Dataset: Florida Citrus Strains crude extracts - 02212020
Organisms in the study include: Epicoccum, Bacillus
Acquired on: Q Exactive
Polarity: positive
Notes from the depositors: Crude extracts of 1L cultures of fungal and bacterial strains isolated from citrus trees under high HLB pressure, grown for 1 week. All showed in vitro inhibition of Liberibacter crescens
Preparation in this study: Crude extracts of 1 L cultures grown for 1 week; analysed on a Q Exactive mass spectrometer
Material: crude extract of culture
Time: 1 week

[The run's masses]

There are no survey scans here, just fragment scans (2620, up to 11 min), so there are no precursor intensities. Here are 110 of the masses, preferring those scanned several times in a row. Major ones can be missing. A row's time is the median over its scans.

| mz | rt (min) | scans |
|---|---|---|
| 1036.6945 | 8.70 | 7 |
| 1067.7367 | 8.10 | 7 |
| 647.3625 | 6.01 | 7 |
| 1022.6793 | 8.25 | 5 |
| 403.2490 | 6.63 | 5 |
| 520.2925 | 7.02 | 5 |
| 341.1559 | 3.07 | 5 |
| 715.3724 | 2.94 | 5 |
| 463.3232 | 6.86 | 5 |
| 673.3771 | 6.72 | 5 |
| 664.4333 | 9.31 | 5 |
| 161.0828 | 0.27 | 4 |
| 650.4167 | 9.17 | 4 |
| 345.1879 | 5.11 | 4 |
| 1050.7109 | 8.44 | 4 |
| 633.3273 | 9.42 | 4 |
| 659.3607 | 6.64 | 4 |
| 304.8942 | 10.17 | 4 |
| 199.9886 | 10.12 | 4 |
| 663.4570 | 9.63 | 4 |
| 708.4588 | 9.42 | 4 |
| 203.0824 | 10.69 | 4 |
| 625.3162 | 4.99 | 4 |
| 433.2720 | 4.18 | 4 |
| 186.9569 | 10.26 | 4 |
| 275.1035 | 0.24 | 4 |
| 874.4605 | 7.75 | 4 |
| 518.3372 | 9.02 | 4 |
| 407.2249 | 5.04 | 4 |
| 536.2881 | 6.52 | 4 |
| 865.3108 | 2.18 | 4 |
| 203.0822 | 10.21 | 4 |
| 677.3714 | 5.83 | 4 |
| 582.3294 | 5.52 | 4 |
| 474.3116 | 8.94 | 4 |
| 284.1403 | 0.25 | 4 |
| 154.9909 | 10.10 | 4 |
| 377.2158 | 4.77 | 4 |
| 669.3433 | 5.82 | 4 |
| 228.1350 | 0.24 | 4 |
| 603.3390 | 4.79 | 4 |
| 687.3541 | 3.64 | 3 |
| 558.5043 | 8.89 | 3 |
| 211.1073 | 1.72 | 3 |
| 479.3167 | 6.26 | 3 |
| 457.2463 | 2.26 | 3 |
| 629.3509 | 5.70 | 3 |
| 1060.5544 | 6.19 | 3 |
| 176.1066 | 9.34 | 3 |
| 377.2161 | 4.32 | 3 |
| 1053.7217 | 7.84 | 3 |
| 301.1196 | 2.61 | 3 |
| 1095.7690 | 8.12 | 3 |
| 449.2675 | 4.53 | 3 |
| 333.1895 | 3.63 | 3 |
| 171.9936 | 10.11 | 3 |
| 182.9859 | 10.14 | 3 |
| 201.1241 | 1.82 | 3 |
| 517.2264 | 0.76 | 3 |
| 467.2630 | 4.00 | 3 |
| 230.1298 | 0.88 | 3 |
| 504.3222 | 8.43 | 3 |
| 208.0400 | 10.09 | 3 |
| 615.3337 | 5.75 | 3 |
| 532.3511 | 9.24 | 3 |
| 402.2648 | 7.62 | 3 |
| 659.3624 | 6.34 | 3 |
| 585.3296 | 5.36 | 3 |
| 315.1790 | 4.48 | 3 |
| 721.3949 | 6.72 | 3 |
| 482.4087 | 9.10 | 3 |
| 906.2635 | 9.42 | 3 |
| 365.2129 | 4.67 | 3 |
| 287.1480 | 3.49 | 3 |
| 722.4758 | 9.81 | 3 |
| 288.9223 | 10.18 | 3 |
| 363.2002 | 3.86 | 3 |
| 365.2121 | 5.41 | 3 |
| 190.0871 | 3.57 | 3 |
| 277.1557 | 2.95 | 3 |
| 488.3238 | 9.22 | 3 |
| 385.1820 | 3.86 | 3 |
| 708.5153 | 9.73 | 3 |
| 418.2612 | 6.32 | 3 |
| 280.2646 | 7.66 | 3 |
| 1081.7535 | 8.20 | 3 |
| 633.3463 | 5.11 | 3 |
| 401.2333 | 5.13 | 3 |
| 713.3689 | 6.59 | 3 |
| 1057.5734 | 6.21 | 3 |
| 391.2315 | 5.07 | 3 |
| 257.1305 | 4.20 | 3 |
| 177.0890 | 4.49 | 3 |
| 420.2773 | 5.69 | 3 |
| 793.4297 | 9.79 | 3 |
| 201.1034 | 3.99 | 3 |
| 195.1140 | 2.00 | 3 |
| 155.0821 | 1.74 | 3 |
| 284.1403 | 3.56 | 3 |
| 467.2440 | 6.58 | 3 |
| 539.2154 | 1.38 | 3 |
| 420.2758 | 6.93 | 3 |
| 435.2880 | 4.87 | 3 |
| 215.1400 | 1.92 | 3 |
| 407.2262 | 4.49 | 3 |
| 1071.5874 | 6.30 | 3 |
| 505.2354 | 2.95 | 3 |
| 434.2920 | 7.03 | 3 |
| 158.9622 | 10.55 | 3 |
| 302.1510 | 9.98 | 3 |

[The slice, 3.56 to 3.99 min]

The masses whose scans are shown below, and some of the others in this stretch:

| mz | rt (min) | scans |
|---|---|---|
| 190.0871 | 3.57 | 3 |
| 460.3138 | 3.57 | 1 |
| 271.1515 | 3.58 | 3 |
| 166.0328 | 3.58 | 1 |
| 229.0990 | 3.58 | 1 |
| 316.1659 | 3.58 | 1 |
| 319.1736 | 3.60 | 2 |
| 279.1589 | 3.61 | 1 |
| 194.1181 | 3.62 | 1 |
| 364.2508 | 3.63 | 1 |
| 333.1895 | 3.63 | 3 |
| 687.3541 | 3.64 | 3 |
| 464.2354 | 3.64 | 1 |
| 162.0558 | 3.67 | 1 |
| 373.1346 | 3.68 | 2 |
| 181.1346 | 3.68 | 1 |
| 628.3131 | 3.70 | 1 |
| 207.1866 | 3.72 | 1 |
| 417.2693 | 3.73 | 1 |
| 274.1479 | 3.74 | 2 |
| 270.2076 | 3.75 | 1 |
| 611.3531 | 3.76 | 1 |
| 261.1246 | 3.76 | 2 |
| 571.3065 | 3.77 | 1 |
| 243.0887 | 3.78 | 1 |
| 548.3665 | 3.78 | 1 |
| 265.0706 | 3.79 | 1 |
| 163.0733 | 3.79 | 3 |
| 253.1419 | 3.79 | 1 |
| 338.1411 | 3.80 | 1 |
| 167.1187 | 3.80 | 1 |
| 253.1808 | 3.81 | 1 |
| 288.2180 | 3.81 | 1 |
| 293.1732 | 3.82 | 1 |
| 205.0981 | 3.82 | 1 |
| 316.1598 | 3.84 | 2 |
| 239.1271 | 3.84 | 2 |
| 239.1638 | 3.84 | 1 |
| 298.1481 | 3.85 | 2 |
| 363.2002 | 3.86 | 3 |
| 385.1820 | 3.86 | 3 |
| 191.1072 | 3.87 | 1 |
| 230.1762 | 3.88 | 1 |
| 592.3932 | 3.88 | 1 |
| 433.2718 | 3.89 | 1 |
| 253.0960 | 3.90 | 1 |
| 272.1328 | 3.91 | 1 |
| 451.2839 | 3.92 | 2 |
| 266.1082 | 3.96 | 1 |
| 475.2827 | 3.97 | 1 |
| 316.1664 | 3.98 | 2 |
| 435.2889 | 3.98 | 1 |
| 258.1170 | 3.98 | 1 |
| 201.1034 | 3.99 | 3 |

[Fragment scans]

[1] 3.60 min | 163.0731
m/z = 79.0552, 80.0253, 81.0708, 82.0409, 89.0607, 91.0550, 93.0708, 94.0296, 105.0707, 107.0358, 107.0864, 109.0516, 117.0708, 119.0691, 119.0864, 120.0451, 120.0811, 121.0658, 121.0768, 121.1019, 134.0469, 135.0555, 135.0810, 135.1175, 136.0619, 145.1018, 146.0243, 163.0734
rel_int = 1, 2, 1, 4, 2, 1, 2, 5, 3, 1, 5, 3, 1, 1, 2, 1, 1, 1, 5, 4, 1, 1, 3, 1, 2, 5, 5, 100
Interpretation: Ion formula probably C6H7N6+. Possibly formed in the source.

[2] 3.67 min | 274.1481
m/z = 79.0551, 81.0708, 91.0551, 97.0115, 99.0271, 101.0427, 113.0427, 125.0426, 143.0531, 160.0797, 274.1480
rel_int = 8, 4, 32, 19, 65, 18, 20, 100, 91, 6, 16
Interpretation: Composition C13H24NO3S+; not identified further. (p = 0.94).
Peak formulas, by exact mass: m/z 274.1480 precursor; m/z 160.0797 C7H14NOS+; m/z 143.0531 C7H11OS+; m/z 125.0426 C7H9S+; m/z 113.0427 C6H9S+; m/z 101.0427 C5H9S+; m/z 99.0271 C5H7S+; m/z 97.0115 C5H5S+; m/z 91.0551 C7H7+; m/z 81.0708 C6H9+; m/z 79.0551 C6H7+

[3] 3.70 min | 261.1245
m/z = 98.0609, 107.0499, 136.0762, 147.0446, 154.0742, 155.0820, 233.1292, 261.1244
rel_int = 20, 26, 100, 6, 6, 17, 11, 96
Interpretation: C14H16N2O3, [M+H]+: cyclo(tyrosyl-prolyl) or an isomer (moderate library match). O=C1NC(Cc2ccc(O)cc2)C(=O)N2CCCC12. (Carboxylic acids and derivatives).
Peak formulas, by exact mass: m/z 261.1244 precursor; m/z 233.1292 C13H17N2O2+; m/z 155.0820 C7H11N2O2+; m/z 147.0446 C9H7O2+; m/z 136.0762 C8H10NO+; m/z 107.0499 C7H7O+; m/z 98.0609 C5H8NO+

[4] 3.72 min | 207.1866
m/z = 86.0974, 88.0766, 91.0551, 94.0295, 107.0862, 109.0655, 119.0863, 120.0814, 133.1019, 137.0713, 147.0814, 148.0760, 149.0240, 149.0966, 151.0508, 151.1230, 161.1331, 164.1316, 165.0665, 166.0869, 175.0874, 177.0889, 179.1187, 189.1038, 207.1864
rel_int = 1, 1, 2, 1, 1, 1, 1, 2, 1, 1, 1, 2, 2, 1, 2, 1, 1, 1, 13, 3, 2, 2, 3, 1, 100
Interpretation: Ion formula probably C13H23N2+.

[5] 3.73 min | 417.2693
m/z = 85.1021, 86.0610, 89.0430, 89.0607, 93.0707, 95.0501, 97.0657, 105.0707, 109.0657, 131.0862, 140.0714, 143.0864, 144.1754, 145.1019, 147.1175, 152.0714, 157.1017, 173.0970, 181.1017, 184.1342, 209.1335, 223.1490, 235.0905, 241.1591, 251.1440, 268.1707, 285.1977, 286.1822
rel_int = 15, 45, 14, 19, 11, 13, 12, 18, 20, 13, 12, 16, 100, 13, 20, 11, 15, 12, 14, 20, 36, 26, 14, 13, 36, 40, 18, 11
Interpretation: Low-mass fragments fit 157.1017 C12H13+, 152.0714 C8H10NO2+, 147.1175 C11H15+, 145.1019 C11H13+, 144.1754 C9H22N+, 143.0864 C11H11+, 140.0714 C7H10NO2+, 131.0862 C10H11+, 109.0657 C7H9O+, 105.0707 C8H9+, 97.0657 C6H9O+, 95.0501 C6H7O+, 93.0707 C7H9+, 89.0607 C4H9O2+, 86.0610 C4H8NO+, 85.1021 C6H13+. Possible markers: 89.0607 (polyethylene glycol unit).

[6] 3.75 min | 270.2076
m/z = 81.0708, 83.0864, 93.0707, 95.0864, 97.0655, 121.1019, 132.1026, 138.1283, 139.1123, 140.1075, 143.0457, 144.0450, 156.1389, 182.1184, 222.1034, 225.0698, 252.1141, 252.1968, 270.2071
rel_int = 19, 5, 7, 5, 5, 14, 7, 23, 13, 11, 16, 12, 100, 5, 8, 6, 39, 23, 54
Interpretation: C15H28NO3+; most likely C15H27NO3 as [M+H]+. No structure assigned. (p = 0.82).
Peak formulas, by exact mass: m/z 270.2071 precursor; m/z 252.1968 C15H26NO2+; m/z 182.1184 C10H16NO2+; m/z 156.1389 C9H18NO+; m/z 140.1075 C8H14NO+; m/z 139.1123 C9H15O+; m/z 138.1283 C9H16N+; m/z 132.1026 C6H14NO2+; m/z 121.1019 C9H13+; m/z 97.0655 C6H9O+; m/z 95.0864 C7H11+; m/z 93.0707 C7H9+; m/z 83.0864 C6H11+; m/z 81.0708 C6H9+

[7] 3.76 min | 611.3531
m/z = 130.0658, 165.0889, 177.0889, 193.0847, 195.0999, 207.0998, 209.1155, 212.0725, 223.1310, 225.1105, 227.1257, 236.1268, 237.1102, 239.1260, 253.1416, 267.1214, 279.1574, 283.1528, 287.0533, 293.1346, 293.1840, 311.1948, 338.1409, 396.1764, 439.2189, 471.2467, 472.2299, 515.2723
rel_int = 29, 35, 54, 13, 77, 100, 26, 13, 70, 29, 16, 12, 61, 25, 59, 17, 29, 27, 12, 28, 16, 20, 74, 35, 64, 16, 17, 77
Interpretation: Low-mass fragments fit 130.0658 C9H8N+. Possible markers: 130.0658 (indole methylene).

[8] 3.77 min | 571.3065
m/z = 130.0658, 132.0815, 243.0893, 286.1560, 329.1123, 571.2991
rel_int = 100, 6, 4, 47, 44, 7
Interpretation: Low-mass fragments fit 132.0815 C9H10N+, 130.0658 C9H8N+. Possible markers: 130.0658 (indole methylene).

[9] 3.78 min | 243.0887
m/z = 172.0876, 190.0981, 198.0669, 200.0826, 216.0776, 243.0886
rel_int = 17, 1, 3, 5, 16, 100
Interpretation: Putatively lumichrome (C12H10N4O2, [M+H]+): Cc1cc2nc3nc(O)nc(O)c3nc2cc1C. (Organoheterocyclic compounds / Pteridines and derivatives).
Peak formulas, by exact mass: m/z 243.0886 precursor; m/z 216.0776 C11H10N3O2+; m/z 200.0826 C11H10N3O+; m/z 198.0669 C11H8N3O+; m/z 172.0876 C10H10N3+

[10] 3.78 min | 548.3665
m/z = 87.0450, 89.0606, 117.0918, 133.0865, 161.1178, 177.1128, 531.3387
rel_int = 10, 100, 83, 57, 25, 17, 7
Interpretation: Level 3: related to the [M+NH4]+ ion of dodecaethylene glycol, OCCOCCOCCOCCOCCOCCOCCOCCOCCOCCOCCOCCO, with -O (-15.9949 Da). Formula C24H50O12, [M+NH4]+. Treat the relationship as a lead only.
Peak formulas, by exact mass: m/z 531.3387 C24H51O12+; m/z 177.1128 C8H17O4+; m/z 161.1178 C8H17O3+; m/z 133.0865 C6H13O3+; m/z 117.0918 C6H13O2+; m/z 89.0606 C4H9O2+; m/z 87.0450 C4H7O2+

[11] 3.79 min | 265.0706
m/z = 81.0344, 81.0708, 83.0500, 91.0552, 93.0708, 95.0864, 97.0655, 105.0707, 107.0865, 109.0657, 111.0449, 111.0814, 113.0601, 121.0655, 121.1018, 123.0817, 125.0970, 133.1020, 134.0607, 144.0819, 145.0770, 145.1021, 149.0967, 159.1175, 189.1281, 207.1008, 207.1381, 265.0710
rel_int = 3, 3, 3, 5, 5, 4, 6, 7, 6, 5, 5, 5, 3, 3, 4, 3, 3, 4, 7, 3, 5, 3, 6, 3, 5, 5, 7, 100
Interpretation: Elutes with scan 9, and the two masses fit one molecule, C12H10N4O2, as [M+H]+ there and [M+Na]+ here. So this ion is probably C12H10N4NaO2+.

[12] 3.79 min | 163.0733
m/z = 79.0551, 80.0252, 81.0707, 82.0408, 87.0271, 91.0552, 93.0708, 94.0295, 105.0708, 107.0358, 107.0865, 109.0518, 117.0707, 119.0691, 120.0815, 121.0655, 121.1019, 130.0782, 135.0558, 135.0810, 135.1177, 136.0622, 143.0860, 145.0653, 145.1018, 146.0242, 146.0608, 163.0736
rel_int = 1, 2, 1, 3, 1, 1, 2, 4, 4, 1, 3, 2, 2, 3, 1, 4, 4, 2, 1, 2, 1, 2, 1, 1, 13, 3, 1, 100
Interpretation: Ion formula probably C6H7N6+. Possibly formed in the source.

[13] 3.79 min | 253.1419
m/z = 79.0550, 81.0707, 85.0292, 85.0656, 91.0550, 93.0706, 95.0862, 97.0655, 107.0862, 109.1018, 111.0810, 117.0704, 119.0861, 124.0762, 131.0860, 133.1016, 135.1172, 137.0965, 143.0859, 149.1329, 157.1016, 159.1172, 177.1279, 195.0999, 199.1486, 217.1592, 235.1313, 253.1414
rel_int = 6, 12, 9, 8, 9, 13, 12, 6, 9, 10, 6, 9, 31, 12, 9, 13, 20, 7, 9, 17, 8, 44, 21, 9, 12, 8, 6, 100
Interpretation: Ion formula probably C12H22NaO4+. (p = 0.58).
Peak formulas, by exact mass: m/z 253.1414 precursor; m/z 235.1313 C12H20NaO3+; m/z 195.0999 C9H16NaO3+; m/z 177.1279 C12H17O+; m/z 159.1172 C12H15+; m/z 157.1016 C12H13+; m/z 149.1329 C11H17+; m/z 143.0859 C11H11+; m/z 137.0965 C9H13O+; m/z 135.1172 C10H15+; m/z 133.1016 C10H13+; m/z 131.0860 C10H11+; m/z 119.0861 C9H11+; m/z 117.0704 C9H9+; m/z 111.0810 C7H11O+; m/z 109.1018 C8H13+; m/z 107.0862 C8H11+; m/z 97.0655 C6H9O+; m/z 95.0862 C7H11+; m/z 93.0706 C7H9+; m/z 91.0550 C7H7+; m/z 85.0656 C5H9O+; m/z 85.0292 C4H5O2+; m/z 81.0707 C6H9+; m/z 79.0550 C6H7+

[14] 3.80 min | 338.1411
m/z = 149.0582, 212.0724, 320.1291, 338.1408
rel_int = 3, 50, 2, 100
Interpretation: C15H25NNaO4S+; most likely C15H25NO4S as [M+Na]+. No structure assigned. Another ion of the same compound would help confirm this. (p = 0.77).
Peak formulas, by exact mass: m/z 338.1408 precursor; m/z 212.0724 C8H15NNaO2S+; m/z 149.0582 C7H10NaO2+

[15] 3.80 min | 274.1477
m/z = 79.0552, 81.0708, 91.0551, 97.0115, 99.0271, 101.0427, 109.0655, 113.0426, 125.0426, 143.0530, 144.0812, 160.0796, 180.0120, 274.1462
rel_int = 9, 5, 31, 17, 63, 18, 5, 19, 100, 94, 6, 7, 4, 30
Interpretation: Composition C13H24NO3S+; not identified further. (p = 0.94).
Peak formulas, by exact mass: m/z 274.1462 precursor; m/z 160.0796 C7H14NOS+; m/z 144.0812 C10H10N+; m/z 143.0530 C7H11OS+; m/z 125.0426 C7H9S+; m/z 113.0426 C6H9S+; m/z 109.0655 C7H9O+; m/z 101.0427 C5H9S+; m/z 99.0271 C5H7S+; m/z 97.0115 C5H5S+; m/z 91.0551 C7H7+; m/z 81.0708 C6H9+; m/z 79.0552 C6H7+

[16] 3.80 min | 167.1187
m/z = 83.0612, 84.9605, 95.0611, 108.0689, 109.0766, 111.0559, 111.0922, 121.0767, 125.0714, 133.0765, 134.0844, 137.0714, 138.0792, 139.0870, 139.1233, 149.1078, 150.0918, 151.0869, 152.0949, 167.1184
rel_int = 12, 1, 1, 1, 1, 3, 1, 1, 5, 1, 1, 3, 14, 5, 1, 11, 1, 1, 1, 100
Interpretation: C9H15N2O+; most likely C9H14N2O as [M+H]+. No structure assigned. (p = 0.94).
Chance of each structure for C9H14N2O [M+H]+: 25% CCC(C)c1nccnc1OC; 3% CCC(C)c1cnc(C)c(O)n1 (in silico); 3% CCC(C)c1ncc(C)[nH]c1=O (in silico); 69% not listed
Peak formulas, by exact mass: m/z 167.1184 precursor; m/z 151.0869 C8H11N2O+; m/z 150.0918 C9H12NO+; m/z 149.1078 C9H13N2+; m/z 139.1233 C8H15N2+; m/z 139.0870 C7H11N2O+; m/z 138.0792 C7H10N2O+•; m/z 137.0714 C7H9N2O+; m/z 133.0765 C8H9N2+; m/z 125.0714 C6H9N2O+; m/z 121.0767 C7H9N2+; m/z 111.0922 C6H11N2+; m/z 111.0559 C5H7N2O+; m/z 109.0766 C6H9N2+; m/z 95.0611 C5H7N2+; m/z 83.0612 C4H7N2+

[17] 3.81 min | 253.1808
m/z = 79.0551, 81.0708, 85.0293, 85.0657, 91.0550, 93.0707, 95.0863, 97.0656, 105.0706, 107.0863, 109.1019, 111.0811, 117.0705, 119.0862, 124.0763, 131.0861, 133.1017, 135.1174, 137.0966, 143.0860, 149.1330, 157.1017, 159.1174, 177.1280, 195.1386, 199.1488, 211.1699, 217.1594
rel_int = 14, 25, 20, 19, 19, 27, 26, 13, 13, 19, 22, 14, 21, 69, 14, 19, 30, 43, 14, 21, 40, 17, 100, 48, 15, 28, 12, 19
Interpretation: C15H25O3+; most likely C15H24O3 as [M+H]+. No structure assigned. (p = 0.80).
Peak formulas, by exact mass: m/z 217.1594 C15H21O+; m/z 211.1699 C13H23O2+; m/z 199.1488 C15H19+; m/z 195.1386 C12H19O2+; m/z 177.1280 C12H17O+; m/z 159.1174 C12H15+; m/z 157.1017 C12H13+; m/z 149.1330 C11H17+; m/z 137.0966 C9H13O+; m/z 135.1174 C10H15+; m/z 133.1017 C10H13+; m/z 131.0861 C10H11+; m/z 119.0862 C9H11+; m/z 117.0705 C9H9+; m/z 111.0811 C7H11O+; m/z 109.1019 C8H13+; m/z 107.0863 C8H11+; m/z 105.0706 C8H9+; m/z 97.0656 C6H9O+; m/z 95.0863 C7H11+; m/z 93.0707 C7H9+; m/z 91.0550 C7H7+; m/z 85.0657 C5H9O+; m/z 85.0293 C4H5O2+; m/z 81.0708 C6H9+; m/z 79.0551 C6H7+

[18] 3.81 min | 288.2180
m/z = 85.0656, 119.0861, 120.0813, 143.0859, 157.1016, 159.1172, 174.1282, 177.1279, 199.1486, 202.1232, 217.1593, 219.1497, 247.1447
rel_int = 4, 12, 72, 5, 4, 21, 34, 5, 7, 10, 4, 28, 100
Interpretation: Ion formula probably C15H30NO4+. (p = 0.55).
Peak formulas, by exact mass: m/z 217.1593 C15H21O+; m/z 199.1486 C15H19+; m/z 177.1279 C12H17O+; m/z 174.1282 C12H16N+; m/z 159.1172 C12H15+; m/z 157.1016 C12H13+; m/z 143.0859 C11H11+; m/z 120.0813 C8H10N+; m/z 119.0861 C9H11+; m/z 85.0656 C5H9O+

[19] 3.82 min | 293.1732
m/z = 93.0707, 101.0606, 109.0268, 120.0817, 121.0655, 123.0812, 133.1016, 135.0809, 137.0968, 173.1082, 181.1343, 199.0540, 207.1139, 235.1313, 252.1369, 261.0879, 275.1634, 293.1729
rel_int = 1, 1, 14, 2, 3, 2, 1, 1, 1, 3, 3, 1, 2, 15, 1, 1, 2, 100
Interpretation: Ranked ion formulas (unconfirmed): C13H21N6O2+, score 0.77. Assuming C13H21N6O2+: fragment formulas: 275.1634 C13H19N6O+, 235.1313 C10H15N6O+, 207.1139 C11H15N2O2+, 181.1343 C10H17N2O+, 173.1082 C11H13N2+, 137.0968 C9H13O+, 135.0809 C9H11O+, 123.0812 C8H11O+, 121.0655 C8H9O+, 120.0817 C8H10N+, 101.0606 C5H9O2+, 93.0707 C7H9+.

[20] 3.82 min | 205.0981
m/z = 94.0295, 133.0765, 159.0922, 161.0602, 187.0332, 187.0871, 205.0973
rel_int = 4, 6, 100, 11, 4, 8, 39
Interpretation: C11H13N2O2+; most likely C11H12N2O2 as [M+H]+. No structure assigned. (p = 0.79).
Chance of each structure for C11H12N2O2 [M+H]+: 20% 2-(1H-indol-3-ylamino)propanoic acid, CC(Nc1c[nH]c2ccccc12)C(=O)O; 9% Tryptophan, NC(Cc1c[nH]c2ccccc12)C(=O)O; 9% Banegasine, Nc1ccccc1C1=CNC(C(=O)O)C1; 62% not listed
Peak formulas, by exact mass: m/z 205.0973 precursor; m/z 187.0871 C11H11N2O+; m/z 161.0602 C10H9O2+; m/z 159.0922 C10H11N2+; m/z 133.0765 C8H9N2+; m/z 94.0295 C5H4NO+

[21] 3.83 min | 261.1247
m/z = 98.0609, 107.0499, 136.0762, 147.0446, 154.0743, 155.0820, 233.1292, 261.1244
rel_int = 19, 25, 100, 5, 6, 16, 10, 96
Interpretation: C14H16N2O3, seen as [M+H]+. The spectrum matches cyclo(tyrosyl-prolyl), O=C1NC(Cc2ccc(O)cc2)C(=O)N2CCCC12 (MSI level 2). Compound class: Organic acids and derivatives / Carboxylic acids and derivatives.
Peak formulas, by exact mass: m/z 261.1244 precursor; m/z 233.1292 C13H17N2O2+; m/z 155.0820 C7H11N2O2+ (piece *C1NC(=O)C2CCCN2C1=O); m/z 147.0446 C9H7O2+; m/z 136.0762 C8H10NO+ tyrosine immonium; m/z 107.0499 C7H7O+ hydroxybenzyl; m/z 98.0609 C5H8NO+

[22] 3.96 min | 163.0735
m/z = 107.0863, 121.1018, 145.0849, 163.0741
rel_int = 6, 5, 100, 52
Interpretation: Ion formula probably C8H12NaO2+. Possibly formed in the source. Some main peaks are unassigned, so the spectrum may be mixed.

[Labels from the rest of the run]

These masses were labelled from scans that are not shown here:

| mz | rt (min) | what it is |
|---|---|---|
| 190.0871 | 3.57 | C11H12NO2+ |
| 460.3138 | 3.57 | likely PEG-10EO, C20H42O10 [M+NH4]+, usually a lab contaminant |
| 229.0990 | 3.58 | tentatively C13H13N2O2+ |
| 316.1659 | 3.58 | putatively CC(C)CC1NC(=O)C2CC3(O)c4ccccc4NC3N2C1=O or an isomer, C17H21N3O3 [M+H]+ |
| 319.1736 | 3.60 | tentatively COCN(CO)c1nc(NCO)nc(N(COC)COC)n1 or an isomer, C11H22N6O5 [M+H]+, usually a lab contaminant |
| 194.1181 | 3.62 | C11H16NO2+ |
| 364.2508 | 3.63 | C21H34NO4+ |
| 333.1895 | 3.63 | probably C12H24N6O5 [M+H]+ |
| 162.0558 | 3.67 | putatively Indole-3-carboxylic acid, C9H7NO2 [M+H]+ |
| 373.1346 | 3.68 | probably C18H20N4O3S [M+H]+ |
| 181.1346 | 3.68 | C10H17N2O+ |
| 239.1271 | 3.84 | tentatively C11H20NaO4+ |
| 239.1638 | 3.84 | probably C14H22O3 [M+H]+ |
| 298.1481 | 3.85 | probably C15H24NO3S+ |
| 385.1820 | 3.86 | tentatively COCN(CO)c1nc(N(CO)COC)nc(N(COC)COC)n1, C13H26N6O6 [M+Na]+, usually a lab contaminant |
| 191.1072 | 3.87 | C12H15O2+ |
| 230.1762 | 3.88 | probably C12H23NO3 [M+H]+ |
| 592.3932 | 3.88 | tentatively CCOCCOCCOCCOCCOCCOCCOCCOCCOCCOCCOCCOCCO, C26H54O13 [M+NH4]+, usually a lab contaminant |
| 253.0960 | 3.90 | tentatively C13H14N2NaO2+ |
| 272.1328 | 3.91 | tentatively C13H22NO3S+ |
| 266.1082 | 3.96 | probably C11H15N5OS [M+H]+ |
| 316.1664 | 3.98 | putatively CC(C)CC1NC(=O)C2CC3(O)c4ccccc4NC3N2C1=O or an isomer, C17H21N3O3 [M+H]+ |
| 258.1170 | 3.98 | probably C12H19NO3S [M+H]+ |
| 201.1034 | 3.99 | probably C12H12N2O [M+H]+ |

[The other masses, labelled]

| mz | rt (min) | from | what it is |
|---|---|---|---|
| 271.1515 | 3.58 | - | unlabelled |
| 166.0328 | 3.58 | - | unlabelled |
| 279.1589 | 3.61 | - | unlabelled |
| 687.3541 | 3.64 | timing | probably [2M+Na]+ of the molecule that gives 333.1895 (C12H24N6O5) |
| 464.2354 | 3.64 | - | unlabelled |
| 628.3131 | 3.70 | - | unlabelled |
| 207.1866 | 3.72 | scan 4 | tentatively C13H23N2+ |
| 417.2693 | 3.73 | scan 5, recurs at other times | unlabelled (perhaps background, or a peak's tail) |
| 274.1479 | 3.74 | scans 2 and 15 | C13H24NO3S+ |
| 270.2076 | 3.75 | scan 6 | probably C15H27NO3 [M+H]+ |
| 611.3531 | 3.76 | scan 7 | unlabelled |
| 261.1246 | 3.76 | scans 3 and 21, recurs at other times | putatively cyclo(tyrosyl-prolyl), C14H16N2O3 [M+H]+ (perhaps background, or a peak's tail) |
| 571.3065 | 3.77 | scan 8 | unlabelled |
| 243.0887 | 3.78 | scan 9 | putatively lumichrome, C12H10N4O2 [M+H]+ |
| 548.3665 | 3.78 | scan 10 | probably C24H50O12 [M+NH4]+, in a PEG-type series, so probably a contaminant |
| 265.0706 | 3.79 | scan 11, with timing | probably [M+Na]+ of the molecule that gives 243.0887 (putatively lumichrome) |
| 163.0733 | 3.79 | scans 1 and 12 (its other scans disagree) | tentatively C6H7N6+ |
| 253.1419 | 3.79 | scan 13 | tentatively C12H22NaO4+ |
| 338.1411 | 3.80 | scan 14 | probably C15H25NO4S [M+Na]+ |
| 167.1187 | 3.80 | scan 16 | probably C9H14N2O [M+H]+ |
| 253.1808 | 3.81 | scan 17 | probably C15H24O3 [M+H]+ |
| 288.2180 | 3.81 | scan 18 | tentatively C15H30NO4+ |
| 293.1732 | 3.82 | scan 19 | unlabelled |
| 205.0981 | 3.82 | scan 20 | probably C11H12N2O2 [M+H]+ |
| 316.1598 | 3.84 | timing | probably [M+H]+ of the molecule that gives 338.1411 (C15H25NO4S) |
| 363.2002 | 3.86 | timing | probably [M+H]+ of the molecule that gives 385.1820 (tentatively COCN(CO)c1nc(N(CO)COC)nc(N(COC)COC)n1), usually a lab contaminant |
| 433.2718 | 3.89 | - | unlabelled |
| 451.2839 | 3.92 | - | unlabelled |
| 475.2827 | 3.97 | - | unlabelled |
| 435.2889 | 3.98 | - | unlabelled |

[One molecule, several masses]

- At 3.63 min, 2 masses probably come from one molecule, C12H24N6O5: 333.1895 [M+H]+ and 687.3541 [2M+Na]+.
- At 3.78 min, 2 masses probably come from one molecule, putatively lumichrome (C12H10N4O2): 243.0887 [M+H]+ and 265.0706 [M+Na]+.
- At 3.80 min, 2 masses probably come from one molecule, C15H25NO4S: 338.1411 [M+Na]+ and 316.1598 [M+H]+.
- At 3.86 min, 2 masses probably come from one molecule, tentatively COCN(CO)c1nc(N(CO)COC)nc(N(COC)COC)n1 (C13H26N6O6), usually a lab contaminant: 385.1820 [M+Na]+ and 363.2002 [M+H]+.